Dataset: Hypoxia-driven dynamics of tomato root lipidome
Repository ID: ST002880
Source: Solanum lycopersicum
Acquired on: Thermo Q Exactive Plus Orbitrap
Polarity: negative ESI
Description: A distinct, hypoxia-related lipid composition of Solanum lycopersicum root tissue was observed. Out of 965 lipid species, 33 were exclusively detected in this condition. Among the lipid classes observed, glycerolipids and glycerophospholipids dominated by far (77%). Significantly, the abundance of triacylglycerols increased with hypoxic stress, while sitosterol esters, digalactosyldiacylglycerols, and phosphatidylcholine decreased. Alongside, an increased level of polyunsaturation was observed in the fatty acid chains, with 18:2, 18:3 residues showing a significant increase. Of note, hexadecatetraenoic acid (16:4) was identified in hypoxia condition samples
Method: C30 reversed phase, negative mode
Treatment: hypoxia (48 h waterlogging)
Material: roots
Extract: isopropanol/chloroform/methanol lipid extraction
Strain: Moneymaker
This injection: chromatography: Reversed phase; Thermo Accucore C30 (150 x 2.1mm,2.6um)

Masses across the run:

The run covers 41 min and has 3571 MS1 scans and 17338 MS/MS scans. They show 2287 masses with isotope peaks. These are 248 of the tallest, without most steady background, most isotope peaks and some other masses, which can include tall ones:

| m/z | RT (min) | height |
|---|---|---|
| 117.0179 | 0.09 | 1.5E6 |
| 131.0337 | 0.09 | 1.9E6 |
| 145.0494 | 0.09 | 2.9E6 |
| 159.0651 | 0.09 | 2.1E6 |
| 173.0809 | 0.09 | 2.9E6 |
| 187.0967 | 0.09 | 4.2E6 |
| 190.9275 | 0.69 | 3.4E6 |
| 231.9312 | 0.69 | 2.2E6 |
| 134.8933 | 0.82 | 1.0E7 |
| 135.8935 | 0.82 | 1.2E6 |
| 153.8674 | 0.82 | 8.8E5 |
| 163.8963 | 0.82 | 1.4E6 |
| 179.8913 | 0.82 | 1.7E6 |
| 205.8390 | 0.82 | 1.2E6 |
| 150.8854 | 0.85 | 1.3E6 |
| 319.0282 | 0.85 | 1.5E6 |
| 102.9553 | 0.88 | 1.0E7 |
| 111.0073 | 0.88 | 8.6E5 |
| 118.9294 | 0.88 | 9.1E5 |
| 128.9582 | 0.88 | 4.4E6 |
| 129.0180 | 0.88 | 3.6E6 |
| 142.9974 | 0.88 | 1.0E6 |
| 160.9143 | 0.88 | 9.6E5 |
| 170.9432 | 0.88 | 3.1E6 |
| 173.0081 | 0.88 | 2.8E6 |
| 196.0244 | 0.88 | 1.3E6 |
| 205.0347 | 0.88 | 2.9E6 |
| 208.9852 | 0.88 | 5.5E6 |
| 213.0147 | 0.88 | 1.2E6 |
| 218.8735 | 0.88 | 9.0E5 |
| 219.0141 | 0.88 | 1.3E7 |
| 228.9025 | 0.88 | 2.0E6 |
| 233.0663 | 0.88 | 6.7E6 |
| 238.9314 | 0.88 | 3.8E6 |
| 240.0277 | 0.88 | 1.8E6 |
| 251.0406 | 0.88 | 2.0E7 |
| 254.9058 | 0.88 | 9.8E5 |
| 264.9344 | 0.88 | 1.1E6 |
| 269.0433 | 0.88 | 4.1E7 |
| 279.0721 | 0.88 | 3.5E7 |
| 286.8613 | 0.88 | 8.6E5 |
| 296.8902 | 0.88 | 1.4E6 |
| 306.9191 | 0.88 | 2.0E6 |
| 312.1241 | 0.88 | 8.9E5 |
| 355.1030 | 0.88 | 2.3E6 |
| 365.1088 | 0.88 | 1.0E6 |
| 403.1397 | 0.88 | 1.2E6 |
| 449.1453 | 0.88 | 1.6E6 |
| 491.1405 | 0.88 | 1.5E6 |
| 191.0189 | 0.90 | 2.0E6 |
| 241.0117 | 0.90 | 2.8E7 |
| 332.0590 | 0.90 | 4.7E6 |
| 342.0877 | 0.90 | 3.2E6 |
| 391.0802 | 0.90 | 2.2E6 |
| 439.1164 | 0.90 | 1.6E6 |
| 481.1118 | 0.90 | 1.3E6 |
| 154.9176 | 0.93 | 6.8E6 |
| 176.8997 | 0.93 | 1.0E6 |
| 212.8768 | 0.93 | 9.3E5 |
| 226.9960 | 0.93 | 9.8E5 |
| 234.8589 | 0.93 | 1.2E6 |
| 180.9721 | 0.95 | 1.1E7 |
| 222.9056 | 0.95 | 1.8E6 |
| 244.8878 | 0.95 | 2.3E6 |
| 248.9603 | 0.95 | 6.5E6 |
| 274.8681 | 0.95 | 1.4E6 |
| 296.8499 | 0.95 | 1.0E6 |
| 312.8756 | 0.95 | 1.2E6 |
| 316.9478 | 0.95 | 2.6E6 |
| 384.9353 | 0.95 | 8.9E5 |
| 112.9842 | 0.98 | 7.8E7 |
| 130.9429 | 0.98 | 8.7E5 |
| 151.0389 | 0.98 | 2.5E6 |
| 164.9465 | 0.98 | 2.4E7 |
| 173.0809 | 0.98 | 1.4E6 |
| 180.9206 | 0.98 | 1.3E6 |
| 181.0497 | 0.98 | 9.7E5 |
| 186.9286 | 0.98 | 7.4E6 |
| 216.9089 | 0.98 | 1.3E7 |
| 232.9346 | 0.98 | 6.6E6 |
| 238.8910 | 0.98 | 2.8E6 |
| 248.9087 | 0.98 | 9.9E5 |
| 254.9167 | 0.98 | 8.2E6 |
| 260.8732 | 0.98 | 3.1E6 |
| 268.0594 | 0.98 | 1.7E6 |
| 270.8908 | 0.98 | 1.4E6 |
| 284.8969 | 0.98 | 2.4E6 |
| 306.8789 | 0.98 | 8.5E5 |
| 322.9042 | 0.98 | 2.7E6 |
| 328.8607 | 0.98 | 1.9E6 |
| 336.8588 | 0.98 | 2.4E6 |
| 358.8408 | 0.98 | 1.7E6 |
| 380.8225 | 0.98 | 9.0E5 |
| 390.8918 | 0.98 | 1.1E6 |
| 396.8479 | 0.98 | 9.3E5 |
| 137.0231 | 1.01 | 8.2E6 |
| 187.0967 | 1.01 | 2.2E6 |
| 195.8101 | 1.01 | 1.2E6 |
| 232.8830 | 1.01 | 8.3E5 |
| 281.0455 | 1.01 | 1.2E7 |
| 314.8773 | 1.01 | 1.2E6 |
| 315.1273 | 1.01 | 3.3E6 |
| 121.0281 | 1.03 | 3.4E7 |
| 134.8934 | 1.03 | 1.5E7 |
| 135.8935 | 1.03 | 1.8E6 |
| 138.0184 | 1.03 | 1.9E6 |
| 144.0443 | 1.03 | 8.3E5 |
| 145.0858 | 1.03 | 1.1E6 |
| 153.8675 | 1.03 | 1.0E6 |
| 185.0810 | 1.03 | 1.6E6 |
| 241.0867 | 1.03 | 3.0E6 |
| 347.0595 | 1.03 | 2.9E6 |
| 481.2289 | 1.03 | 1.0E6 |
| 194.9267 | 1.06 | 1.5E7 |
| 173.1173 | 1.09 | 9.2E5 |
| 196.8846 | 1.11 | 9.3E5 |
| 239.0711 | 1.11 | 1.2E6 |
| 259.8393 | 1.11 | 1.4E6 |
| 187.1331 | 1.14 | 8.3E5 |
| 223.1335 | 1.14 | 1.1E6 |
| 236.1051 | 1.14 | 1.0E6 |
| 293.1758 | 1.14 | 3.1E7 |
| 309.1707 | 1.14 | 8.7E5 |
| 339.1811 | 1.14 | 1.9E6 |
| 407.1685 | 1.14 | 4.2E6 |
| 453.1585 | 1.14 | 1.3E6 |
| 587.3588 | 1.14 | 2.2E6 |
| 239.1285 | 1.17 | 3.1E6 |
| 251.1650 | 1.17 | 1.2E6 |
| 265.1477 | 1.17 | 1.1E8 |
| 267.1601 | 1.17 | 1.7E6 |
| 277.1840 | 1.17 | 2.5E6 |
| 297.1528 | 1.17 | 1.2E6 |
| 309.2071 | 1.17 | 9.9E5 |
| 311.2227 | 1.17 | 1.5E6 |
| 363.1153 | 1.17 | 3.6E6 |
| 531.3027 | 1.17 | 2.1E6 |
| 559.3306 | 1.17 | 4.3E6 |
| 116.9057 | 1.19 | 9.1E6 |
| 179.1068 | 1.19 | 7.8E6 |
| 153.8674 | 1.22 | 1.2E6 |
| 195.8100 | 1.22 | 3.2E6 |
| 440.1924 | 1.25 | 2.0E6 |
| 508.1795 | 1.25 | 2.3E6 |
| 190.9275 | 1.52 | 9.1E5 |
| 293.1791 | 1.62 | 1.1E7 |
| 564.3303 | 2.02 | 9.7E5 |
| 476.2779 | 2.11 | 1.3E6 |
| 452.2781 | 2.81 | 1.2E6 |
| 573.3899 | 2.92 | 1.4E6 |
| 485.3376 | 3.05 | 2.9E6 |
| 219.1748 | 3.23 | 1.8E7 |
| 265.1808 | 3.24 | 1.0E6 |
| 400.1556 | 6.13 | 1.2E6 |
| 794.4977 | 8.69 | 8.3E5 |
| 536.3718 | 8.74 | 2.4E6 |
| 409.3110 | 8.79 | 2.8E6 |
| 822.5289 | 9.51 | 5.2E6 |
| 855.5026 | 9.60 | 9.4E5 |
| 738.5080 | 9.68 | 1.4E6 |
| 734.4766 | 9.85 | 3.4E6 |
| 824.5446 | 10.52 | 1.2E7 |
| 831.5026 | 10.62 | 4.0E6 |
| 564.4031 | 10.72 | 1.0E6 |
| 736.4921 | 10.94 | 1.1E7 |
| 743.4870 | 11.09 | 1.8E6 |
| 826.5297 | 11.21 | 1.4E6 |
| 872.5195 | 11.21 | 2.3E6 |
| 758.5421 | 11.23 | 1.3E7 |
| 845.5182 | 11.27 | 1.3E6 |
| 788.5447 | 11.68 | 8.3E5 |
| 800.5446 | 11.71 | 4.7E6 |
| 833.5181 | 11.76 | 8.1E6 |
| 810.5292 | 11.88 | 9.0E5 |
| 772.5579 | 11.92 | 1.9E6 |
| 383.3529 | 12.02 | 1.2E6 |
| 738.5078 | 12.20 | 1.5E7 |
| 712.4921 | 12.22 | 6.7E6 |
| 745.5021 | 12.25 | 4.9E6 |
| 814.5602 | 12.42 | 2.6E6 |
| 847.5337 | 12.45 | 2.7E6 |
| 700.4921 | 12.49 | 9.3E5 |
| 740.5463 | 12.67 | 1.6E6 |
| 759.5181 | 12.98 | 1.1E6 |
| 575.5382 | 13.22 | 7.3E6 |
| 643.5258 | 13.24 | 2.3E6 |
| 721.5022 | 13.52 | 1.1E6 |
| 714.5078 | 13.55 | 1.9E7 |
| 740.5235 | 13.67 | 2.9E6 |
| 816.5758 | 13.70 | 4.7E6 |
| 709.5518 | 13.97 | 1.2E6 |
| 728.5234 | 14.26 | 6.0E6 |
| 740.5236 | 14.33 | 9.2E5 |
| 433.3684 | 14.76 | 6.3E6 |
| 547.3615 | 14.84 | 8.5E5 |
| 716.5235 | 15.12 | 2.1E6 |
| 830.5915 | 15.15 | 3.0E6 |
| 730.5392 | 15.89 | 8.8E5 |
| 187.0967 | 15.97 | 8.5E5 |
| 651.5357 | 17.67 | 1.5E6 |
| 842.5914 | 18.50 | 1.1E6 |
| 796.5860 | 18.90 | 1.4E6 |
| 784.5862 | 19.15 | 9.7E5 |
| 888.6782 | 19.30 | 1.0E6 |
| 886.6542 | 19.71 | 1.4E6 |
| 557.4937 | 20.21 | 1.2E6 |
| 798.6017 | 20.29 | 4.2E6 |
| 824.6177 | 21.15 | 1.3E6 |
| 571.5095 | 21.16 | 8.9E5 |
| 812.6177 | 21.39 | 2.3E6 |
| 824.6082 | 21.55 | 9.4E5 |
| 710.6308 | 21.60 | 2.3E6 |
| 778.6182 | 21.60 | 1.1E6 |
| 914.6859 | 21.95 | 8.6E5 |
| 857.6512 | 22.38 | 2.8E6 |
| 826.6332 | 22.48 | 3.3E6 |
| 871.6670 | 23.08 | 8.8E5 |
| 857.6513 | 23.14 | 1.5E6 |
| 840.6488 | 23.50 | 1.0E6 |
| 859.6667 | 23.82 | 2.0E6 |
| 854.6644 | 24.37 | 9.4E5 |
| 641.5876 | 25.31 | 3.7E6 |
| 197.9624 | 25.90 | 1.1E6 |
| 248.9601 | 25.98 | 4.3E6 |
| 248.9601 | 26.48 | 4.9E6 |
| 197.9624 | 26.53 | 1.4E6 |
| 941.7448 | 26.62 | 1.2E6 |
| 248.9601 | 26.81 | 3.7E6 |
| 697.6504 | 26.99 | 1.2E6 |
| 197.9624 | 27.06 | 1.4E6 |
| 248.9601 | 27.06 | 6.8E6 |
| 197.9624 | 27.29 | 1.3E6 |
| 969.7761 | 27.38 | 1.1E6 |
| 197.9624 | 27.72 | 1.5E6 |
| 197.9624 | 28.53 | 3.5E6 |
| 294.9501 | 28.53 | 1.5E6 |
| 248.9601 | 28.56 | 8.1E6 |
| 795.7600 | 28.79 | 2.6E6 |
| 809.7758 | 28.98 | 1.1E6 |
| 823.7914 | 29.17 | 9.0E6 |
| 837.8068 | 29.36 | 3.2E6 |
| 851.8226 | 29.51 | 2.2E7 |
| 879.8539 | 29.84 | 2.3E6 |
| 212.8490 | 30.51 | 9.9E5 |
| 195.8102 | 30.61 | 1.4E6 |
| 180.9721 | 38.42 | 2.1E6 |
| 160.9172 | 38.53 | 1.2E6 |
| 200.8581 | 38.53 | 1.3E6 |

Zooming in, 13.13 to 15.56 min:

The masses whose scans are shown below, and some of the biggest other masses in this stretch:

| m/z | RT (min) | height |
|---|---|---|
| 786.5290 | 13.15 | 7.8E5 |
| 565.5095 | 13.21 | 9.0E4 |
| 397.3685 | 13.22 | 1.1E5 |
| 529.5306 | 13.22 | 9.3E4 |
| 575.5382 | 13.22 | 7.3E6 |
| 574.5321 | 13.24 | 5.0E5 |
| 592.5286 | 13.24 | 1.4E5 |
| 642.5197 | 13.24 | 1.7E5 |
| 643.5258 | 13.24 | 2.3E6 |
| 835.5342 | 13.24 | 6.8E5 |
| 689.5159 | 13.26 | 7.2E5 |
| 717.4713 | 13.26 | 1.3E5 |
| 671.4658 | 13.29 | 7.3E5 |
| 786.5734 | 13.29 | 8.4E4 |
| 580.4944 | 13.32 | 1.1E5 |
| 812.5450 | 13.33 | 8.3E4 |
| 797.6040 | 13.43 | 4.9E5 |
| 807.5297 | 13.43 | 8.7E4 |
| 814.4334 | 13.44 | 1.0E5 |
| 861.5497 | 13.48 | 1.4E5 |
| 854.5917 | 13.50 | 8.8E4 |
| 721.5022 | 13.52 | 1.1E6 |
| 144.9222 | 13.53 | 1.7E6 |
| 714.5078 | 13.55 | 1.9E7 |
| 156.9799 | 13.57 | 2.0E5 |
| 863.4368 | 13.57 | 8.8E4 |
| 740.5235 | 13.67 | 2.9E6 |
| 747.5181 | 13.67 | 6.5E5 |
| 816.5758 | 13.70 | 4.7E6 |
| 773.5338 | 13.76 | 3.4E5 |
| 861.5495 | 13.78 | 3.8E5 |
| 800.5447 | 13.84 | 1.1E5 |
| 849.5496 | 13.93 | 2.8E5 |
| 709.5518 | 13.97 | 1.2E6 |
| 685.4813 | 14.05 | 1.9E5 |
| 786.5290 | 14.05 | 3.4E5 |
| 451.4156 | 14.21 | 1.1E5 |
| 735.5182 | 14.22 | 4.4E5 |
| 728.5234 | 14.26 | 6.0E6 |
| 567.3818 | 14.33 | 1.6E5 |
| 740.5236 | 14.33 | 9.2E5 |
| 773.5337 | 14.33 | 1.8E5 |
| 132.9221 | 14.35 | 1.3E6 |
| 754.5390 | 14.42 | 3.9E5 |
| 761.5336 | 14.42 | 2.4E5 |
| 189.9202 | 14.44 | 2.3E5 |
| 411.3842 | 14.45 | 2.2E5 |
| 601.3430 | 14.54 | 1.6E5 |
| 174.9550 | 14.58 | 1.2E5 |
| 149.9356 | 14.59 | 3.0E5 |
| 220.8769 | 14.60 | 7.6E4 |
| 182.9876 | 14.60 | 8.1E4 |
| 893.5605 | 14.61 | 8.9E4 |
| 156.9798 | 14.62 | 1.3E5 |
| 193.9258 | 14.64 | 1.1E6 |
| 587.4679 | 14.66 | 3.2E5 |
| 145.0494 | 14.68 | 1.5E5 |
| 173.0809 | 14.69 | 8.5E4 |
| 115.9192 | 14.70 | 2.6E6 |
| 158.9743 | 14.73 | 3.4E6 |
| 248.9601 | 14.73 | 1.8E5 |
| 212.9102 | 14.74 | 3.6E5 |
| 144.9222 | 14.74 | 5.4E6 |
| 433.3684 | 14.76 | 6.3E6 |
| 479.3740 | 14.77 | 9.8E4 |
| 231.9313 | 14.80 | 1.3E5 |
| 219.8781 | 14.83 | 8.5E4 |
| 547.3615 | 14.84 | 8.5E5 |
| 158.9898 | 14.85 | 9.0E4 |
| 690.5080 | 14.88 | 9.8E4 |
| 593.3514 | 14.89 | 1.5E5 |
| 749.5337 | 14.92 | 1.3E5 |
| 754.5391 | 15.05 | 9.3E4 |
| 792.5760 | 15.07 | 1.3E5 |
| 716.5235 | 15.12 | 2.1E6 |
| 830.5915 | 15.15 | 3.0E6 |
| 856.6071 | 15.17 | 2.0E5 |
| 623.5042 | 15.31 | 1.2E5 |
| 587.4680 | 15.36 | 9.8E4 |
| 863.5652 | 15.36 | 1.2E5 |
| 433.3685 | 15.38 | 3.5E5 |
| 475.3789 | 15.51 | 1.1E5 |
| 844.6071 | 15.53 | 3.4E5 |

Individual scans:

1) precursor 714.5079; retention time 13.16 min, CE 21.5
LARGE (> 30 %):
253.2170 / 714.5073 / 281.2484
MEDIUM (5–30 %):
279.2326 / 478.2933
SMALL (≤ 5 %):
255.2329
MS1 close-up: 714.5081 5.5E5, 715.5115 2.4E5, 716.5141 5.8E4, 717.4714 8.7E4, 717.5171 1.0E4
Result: Level 3: PE 16:1_18:1 | C39H74NO8P | [M-H]-. Double-bond positions are not determined.
Assigned peaks: 714.5073 = precursor; 478.2933 = C23H45NO7P-; 281.2484 = C18H33O2-; 279.2326 = C18H31O2-; 253.2170 = C16H29O2-

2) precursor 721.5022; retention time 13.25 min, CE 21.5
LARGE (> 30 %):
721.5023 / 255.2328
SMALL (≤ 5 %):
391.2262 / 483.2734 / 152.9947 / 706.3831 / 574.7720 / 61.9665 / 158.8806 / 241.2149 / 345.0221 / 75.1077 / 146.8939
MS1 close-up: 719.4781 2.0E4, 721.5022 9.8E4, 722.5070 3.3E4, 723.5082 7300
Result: Fragments are those of a phosphatidylglycerol (or its isomer BMP). Mass fits PG 16:0_16:0, C38H75O10P, as [M-H]-.
Assigned peaks: 721.5023 = precursor; 483.2734 = C22H44O9P-; 391.2262 = C19H36O6P-; 255.2328 = C16H31O2-; 152.9947 = C3H6O5P-

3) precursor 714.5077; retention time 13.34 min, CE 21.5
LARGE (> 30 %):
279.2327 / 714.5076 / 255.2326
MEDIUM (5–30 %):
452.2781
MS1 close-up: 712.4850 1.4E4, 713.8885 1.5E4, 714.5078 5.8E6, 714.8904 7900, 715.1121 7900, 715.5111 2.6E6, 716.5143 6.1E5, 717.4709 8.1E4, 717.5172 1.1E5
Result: Lipid: PE 16:0_18:2 (C39H74NO8P, [M-H]-). Double-bond positions are not determined.
Assigned peaks: 714.5076 = precursor; 452.2781 = C21H43NO7P-; 279.2327 = C18H31O2-; 255.2326 = C16H31O2-

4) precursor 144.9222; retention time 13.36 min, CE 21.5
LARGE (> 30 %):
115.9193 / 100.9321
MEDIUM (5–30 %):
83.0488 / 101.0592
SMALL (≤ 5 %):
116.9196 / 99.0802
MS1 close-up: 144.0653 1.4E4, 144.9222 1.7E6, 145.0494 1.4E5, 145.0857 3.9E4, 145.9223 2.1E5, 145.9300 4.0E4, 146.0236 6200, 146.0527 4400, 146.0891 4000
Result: Likely inorganic or metal-containing ion. Estimated probability 0.80.

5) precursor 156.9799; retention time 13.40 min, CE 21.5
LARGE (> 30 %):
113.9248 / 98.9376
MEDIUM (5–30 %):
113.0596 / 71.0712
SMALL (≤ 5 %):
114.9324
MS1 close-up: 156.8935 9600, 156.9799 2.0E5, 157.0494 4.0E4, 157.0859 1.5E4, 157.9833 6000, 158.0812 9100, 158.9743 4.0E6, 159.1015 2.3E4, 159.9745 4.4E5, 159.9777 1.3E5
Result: Likely inorganic or metal-containing ion. Estimated probability 0.80.

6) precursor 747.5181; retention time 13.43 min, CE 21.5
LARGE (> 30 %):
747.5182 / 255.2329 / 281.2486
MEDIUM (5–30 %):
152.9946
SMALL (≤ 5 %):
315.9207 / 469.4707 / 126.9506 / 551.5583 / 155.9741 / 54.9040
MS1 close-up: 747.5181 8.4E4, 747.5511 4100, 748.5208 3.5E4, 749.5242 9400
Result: The fragments point to phosphatidylglycerol (or its isomer BMP): PG 16:0_18:1, C40H77O10P, [M-H]-. Chain lengths come from the fragments; sn-positions and double-bond positions are open.
Assigned peaks: 747.5182 = precursor; 281.2486 = C18H33O2-; 255.2329 = C16H31O2-

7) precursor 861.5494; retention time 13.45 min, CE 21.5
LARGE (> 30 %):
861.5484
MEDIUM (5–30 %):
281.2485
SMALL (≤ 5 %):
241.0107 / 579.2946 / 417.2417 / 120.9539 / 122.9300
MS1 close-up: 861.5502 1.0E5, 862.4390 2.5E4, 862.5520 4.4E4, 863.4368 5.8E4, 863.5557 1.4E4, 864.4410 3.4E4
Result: Lipid: PI 18:1_18:1 (C45H83O13P, [M-H]-).
Assigned peaks: 861.5484 = precursor; 579.2946 = C27H48O11P-; 417.2417 = C21H38O6P-; 281.2485 = C18H33O2-; 241.0107 = C6H10O8P-

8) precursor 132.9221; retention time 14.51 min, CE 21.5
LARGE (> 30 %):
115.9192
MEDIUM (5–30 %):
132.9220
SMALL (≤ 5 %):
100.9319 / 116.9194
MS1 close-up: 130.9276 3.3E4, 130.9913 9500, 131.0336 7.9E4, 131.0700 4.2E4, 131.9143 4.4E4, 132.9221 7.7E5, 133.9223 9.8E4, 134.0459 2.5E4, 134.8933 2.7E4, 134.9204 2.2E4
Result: Likely inorganic or metal-containing ion. This scan alone may not settle the call. Estimated probability 0.78.

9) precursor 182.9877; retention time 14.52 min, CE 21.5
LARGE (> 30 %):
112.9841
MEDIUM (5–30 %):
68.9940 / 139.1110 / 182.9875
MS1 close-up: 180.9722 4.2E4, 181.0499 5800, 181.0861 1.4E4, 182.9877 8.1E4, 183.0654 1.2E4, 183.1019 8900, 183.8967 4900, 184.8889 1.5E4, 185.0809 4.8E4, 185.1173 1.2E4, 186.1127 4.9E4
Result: Likely inorganic or metal-containing ion. This scan alone may not settle the call. Estimated probability 0.78.

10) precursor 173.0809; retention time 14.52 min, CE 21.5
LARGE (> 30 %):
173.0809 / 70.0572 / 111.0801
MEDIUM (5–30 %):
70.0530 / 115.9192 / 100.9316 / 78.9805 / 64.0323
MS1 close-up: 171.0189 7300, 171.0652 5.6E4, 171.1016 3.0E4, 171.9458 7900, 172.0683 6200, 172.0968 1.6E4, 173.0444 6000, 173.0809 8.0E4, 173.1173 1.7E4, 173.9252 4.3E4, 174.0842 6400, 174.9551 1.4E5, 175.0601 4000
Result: Likely inorganic or metal-containing ion. This scan alone may not settle the call. Estimated probability 0.78.

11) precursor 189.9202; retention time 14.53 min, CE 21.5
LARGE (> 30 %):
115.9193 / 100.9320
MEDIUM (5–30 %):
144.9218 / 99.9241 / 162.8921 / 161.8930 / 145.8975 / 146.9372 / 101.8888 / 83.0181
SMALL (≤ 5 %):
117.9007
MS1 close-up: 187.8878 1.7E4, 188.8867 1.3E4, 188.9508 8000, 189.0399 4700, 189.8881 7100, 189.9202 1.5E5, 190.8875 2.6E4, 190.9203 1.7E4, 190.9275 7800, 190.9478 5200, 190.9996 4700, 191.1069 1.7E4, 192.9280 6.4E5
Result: Likely inorganic or metal-containing ion. Estimated probability 0.80.

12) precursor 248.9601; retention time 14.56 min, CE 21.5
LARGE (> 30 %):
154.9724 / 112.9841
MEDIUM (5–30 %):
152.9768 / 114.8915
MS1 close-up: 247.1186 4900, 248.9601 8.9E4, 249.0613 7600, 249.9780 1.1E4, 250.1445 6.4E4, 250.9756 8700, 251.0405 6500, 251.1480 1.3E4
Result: Likely inorganic or metal-containing ion. Estimated probability 0.80.

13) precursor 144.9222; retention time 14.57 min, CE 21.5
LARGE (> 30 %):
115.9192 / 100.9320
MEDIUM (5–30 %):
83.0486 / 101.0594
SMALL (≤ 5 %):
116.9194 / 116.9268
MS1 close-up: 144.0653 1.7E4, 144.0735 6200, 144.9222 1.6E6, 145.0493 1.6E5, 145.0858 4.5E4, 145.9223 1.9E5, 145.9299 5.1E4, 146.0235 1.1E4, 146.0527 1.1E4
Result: Likely inorganic or metal-containing ion. Estimated probability 0.80.

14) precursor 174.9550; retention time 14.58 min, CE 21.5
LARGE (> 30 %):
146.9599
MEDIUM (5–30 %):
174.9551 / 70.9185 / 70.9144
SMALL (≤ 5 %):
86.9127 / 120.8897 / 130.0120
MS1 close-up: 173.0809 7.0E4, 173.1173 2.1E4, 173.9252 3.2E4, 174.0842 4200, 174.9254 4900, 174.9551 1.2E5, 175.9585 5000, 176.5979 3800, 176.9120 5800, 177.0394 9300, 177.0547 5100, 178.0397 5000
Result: Likely inorganic or metal-containing ion. This scan alone may not settle the call. Estimated probability 0.78.

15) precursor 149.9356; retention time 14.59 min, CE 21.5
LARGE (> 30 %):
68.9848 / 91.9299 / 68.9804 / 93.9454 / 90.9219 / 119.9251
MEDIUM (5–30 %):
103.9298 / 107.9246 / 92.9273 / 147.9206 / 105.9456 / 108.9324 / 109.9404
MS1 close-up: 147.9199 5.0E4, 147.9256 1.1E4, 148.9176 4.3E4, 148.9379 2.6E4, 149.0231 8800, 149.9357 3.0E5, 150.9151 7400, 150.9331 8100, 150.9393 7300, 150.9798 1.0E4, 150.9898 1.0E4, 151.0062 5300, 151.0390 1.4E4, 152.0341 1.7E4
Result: Likely inorganic or metal-containing ion. Estimated probability 0.80.

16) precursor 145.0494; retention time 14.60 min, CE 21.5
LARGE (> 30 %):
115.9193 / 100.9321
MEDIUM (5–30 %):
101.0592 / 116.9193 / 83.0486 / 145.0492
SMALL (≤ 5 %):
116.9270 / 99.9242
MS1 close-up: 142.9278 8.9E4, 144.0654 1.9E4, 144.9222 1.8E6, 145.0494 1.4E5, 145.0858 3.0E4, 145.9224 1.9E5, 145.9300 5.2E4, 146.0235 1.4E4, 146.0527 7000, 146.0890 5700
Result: Likely inorganic or metal-containing ion. Estimated probability 0.80. The spectrum may be mixed.

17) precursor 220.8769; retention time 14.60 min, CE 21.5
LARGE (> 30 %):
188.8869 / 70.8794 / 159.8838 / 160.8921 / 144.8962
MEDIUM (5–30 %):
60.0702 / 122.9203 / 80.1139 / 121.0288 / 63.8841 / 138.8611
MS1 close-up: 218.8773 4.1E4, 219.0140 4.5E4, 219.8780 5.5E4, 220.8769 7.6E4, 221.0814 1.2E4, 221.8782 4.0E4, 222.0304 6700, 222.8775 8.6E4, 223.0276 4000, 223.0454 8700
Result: Likely inorganic or metal-containing ion. Estimated probability 0.80.

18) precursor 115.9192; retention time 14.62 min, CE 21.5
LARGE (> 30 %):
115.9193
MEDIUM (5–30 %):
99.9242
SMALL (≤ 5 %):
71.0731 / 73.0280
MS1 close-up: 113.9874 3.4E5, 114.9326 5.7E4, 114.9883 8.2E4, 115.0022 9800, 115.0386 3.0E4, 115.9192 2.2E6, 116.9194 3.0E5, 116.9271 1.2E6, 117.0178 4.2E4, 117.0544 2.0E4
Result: Likely inorganic or metal-containing ion. This scan alone may not settle the call. Estimated probability 0.78.

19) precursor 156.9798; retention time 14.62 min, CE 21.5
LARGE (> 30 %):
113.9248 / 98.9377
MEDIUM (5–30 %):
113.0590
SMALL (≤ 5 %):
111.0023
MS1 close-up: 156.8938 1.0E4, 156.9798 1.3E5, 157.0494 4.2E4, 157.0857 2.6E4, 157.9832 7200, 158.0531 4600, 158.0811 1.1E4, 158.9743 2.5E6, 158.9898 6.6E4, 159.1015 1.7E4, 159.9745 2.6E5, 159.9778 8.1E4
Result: Likely inorganic or metal-containing ion. Estimated probability 0.80.

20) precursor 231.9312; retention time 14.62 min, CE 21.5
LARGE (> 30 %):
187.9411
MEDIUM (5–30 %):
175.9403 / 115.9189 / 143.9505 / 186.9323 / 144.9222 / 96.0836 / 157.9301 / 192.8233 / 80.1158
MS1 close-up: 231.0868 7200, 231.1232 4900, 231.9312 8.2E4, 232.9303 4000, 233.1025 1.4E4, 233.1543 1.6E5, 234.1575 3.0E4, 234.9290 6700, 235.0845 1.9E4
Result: Likely inorganic or metal-containing ion. Estimated probability 0.80.

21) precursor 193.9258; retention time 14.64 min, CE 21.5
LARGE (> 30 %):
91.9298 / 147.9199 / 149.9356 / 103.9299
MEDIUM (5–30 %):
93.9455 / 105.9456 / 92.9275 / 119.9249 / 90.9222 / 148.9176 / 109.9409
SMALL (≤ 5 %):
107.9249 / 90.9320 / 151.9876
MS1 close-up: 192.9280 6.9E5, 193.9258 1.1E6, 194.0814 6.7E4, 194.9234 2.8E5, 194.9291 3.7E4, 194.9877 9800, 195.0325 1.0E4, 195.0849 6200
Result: Likely inorganic or metal-containing ion. Estimated probability 0.80.

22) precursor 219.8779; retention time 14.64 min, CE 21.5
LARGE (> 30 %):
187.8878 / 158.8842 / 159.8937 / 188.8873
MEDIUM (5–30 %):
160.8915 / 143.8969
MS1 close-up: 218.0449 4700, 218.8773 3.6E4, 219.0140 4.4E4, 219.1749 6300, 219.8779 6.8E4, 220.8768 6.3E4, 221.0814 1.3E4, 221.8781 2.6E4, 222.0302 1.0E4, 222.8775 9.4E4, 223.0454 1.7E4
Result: Likely inorganic or metal-containing ion. Estimated probability 0.80.

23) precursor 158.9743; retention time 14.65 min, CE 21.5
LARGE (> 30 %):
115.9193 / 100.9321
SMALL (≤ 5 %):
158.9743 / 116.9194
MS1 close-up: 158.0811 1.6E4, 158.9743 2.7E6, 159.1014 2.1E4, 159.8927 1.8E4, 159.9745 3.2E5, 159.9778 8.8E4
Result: Likely inorganic or metal-containing ion. Estimated probability 0.80.

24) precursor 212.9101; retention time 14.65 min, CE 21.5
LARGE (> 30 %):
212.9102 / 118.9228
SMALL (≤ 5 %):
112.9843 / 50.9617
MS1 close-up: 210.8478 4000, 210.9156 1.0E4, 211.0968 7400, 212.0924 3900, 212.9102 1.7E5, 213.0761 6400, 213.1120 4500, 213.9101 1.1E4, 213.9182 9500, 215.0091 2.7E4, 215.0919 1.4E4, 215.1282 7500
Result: Likely inorganic or metal-containing ion. This scan alone may not settle the call. Estimated probability 0.78.

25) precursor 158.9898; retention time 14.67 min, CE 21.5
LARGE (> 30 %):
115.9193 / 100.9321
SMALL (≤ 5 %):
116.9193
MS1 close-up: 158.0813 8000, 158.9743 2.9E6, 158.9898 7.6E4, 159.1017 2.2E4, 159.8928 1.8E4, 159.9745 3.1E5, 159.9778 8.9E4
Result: Likely inorganic or metal-containing ion. Estimated probability 0.80. The spectrum may be mixed.

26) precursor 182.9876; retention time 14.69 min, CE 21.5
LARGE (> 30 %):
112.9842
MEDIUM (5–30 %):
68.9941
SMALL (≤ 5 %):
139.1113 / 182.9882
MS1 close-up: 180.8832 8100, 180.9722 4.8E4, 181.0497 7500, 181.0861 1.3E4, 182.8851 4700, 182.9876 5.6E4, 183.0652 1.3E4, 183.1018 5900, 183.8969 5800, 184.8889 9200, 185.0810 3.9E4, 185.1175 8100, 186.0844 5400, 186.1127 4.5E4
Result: Likely inorganic or metal-containing ion. This scan alone may not settle the call. Estimated probability 0.78.

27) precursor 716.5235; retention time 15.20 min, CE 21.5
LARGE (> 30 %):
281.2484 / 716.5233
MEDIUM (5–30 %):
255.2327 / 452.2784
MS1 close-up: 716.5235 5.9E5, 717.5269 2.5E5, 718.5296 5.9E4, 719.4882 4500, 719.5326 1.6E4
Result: Lipid: PE 16:0_18:1 (C39H76NO8P, [M-H]-). Chain lengths come from the fragments; sn-positions and double-bond positions are open.
Assigned peaks: 716.5233 = precursor; 452.2784 = C21H43NO7P-; 281.2484 = C18H33O2-; 255.2327 = C16H31O2-

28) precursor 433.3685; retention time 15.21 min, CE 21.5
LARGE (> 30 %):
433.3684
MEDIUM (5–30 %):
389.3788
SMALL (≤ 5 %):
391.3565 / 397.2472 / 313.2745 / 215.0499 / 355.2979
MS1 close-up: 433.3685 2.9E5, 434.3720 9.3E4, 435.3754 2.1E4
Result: Composition C28H49O3-; not identified further. Estimated probability 0.95.
Assigned peaks: 433.3684 = precursor; 389.3788 = C27H49O- (CO2 lost); 313.2745 = C19H37O3-

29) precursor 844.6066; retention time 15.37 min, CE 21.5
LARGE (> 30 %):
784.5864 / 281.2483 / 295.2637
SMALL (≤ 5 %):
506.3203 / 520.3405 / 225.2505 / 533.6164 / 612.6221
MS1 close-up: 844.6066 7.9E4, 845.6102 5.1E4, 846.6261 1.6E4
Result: [M+HCOO]- of PC 18:1_19:1, C45H86NO8P (rule-based lipid annotation).
Assigned peaks: 784.5864 = C44H83NO8P- (C2H4O2 lost); 295.2637 = C19H35O2-; 281.2483 = C18H33O2-

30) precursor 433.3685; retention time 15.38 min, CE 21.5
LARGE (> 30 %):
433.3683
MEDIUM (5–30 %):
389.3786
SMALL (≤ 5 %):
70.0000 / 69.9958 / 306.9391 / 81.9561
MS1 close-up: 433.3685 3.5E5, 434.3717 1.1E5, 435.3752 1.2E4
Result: Likely formula C28H50O3 ([M-H]-, ion C28H49O3-). Estimated probability 0.96.
Assigned peaks: 433.3683 = precursor; 389.3786 = C27H49O- (CO2 lost)
Chance of each structure for C28H50O3 [M-H]-: 4-hydroxy-6-tricosylpyran-2-one, CCCCCCCCCCCCCCCCCCCCCCCc1cc(O)cc(=O)o1: 0.14; CCCCCCCCCCCCCCCCCCCCCCCCC1=CC(=O)OC1=O (in silico): 0.04; none of these: 0.82

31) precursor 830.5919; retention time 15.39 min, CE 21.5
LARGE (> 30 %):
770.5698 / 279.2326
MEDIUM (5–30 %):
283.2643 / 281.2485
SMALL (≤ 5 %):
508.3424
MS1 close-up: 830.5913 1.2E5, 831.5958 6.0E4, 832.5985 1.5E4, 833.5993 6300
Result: [M+HCOO]- of PC 36:2, C44H84NO8P (rule-based lipid annotation).
Assigned peaks: 770.5698 = C43H81NO8P- (C2H4O2 lost); 283.2643 = C18H35O2-; 281.2485 = C18H33O2-; 279.2326 = C18H31O2-

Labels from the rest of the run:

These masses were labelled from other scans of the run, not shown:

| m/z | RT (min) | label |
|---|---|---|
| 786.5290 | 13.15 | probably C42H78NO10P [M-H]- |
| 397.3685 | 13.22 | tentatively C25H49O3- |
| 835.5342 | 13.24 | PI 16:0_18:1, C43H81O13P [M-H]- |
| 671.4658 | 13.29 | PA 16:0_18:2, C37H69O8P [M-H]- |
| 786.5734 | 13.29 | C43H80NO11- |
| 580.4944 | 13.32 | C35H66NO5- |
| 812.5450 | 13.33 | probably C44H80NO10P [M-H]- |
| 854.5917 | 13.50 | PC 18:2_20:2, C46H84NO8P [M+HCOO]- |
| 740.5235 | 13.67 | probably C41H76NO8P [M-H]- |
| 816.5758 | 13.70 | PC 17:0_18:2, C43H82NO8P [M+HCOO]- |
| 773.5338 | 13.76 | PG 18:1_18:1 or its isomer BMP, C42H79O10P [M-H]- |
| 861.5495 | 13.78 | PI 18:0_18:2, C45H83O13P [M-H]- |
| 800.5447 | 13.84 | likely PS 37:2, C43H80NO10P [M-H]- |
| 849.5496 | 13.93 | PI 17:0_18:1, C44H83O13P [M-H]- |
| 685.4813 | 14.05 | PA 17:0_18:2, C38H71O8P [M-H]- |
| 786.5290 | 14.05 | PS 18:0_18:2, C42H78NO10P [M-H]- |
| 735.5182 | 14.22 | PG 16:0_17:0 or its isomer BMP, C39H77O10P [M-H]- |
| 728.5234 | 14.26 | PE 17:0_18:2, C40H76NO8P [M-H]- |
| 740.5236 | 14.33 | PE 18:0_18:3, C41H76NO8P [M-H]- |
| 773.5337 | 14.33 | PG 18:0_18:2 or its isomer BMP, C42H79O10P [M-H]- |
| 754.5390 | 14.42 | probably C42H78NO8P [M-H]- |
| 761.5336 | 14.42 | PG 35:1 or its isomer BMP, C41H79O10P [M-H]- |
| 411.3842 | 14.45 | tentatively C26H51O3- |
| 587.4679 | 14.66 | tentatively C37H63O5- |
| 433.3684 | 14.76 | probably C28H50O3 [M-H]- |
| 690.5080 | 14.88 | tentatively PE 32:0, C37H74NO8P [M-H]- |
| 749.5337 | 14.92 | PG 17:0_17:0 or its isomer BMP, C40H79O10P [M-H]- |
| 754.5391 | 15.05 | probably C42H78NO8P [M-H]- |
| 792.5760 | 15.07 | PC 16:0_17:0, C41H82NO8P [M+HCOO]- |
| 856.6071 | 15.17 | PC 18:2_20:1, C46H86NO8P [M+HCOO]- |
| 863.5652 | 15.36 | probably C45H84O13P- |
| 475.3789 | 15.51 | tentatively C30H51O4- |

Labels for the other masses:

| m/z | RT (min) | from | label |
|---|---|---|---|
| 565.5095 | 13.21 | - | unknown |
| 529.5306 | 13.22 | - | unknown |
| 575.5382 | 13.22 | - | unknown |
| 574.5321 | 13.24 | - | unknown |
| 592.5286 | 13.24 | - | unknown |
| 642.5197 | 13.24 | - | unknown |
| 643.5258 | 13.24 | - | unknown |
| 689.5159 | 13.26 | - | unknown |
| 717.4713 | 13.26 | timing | probably [M+HCOO]- of the molecule that gives 671.4658 (PA 16:0_18:2) |
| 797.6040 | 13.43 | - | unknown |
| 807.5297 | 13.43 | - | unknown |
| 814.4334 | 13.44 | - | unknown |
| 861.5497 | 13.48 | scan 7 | PI 18:1_18:1, C45H83O13P [M-H]- |
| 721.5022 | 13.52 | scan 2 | PG 16:0_16:0 or its isomer BMP, C38H75O10P [M-H]- |
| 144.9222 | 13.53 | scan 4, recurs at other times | probably an inorganic or metal-containing ion (perhaps background, or a peak's tail) |
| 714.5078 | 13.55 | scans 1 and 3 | PE 16:1_18:1, C39H74NO8P [M-H]- |
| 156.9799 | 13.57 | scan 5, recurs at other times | probably an inorganic or metal-containing ion (perhaps background, or a peak's tail) |
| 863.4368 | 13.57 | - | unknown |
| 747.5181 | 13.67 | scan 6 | PG 16:0_18:1 or its isomer BMP, C40H77O10P [M-H]- |
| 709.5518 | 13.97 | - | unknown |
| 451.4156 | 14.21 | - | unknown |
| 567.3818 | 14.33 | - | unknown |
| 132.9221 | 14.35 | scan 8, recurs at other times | probably an inorganic or metal-containing ion (perhaps background, or a peak's tail) |
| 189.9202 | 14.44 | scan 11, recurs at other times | probably an inorganic or metal-containing ion (perhaps background, or a peak's tail) |
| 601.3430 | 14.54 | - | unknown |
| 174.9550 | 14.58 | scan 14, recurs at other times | probably an inorganic or metal-containing ion (perhaps background, or a peak's tail) |
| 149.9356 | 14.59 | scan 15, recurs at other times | probably an inorganic or metal-containing ion (perhaps background, or a peak's tail) |
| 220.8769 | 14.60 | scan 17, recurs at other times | probably an inorganic or metal-containing ion (perhaps background, or a peak's tail) |
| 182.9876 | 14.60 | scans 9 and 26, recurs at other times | probably an inorganic or metal-containing ion (perhaps background, or a peak's tail) |
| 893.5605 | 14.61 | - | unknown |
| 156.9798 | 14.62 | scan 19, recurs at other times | probably an inorganic or metal-containing ion (perhaps background, or a peak's tail) |
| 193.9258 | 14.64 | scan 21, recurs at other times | probably an inorganic or metal-containing ion (perhaps background, or a peak's tail) |
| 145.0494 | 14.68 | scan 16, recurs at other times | probably an inorganic or metal-containing ion (perhaps background, or a peak's tail) |
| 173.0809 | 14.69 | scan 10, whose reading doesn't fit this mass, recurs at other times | unknown (perhaps background, or a peak's tail) |
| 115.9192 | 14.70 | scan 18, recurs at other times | probably an inorganic or metal-containing ion (perhaps background, or a peak's tail) |
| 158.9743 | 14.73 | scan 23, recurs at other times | probably an inorganic or metal-containing ion (perhaps background, or a peak's tail) |
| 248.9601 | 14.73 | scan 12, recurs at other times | probably an inorganic or metal-containing ion (perhaps background, or a peak's tail) |
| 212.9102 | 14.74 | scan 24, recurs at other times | probably an inorganic or metal-containing ion (perhaps background, or a peak's tail) |
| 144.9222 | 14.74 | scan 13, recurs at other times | probably an inorganic or metal-containing ion (perhaps background, or a peak's tail) |
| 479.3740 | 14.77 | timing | probably [M+HCOO]- of the molecule that gives 433.3684 (C28H50O3) |
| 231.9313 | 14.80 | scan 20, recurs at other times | probably an inorganic or metal-containing ion (perhaps background, or a peak's tail) |
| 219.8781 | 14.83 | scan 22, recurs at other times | probably an inorganic or metal-containing ion (perhaps background, or a peak's tail) |
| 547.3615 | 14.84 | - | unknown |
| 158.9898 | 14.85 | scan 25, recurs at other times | probably an inorganic or metal-containing ion (perhaps background, or a peak's tail) |
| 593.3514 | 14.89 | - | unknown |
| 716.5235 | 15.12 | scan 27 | PE 16:0_18:1, C39H76NO8P [M-H]- |
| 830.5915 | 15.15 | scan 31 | PC 36:2, C44H84NO8P [M+HCOO]- |
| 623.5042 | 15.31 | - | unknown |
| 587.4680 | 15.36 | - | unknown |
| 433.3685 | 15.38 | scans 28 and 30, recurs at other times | probably C28H50O3 [M-H]- (perhaps background, or a peak's tail) |
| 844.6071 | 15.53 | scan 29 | PC 18:1_19:1, C45H86NO8P [M+HCOO]- |

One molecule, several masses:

- At 13.29 min, 2 masses probably come from one molecule, PA 16:0_18:2 (C37H69O8P): 671.4658 [M-H]- and 717.4713 [M+HCOO]-.
- At 14.76 min, 2 masses probably come from one molecule, C28H50O3: 433.3684 [M-H]- and 479.3740 [M+HCOO]-.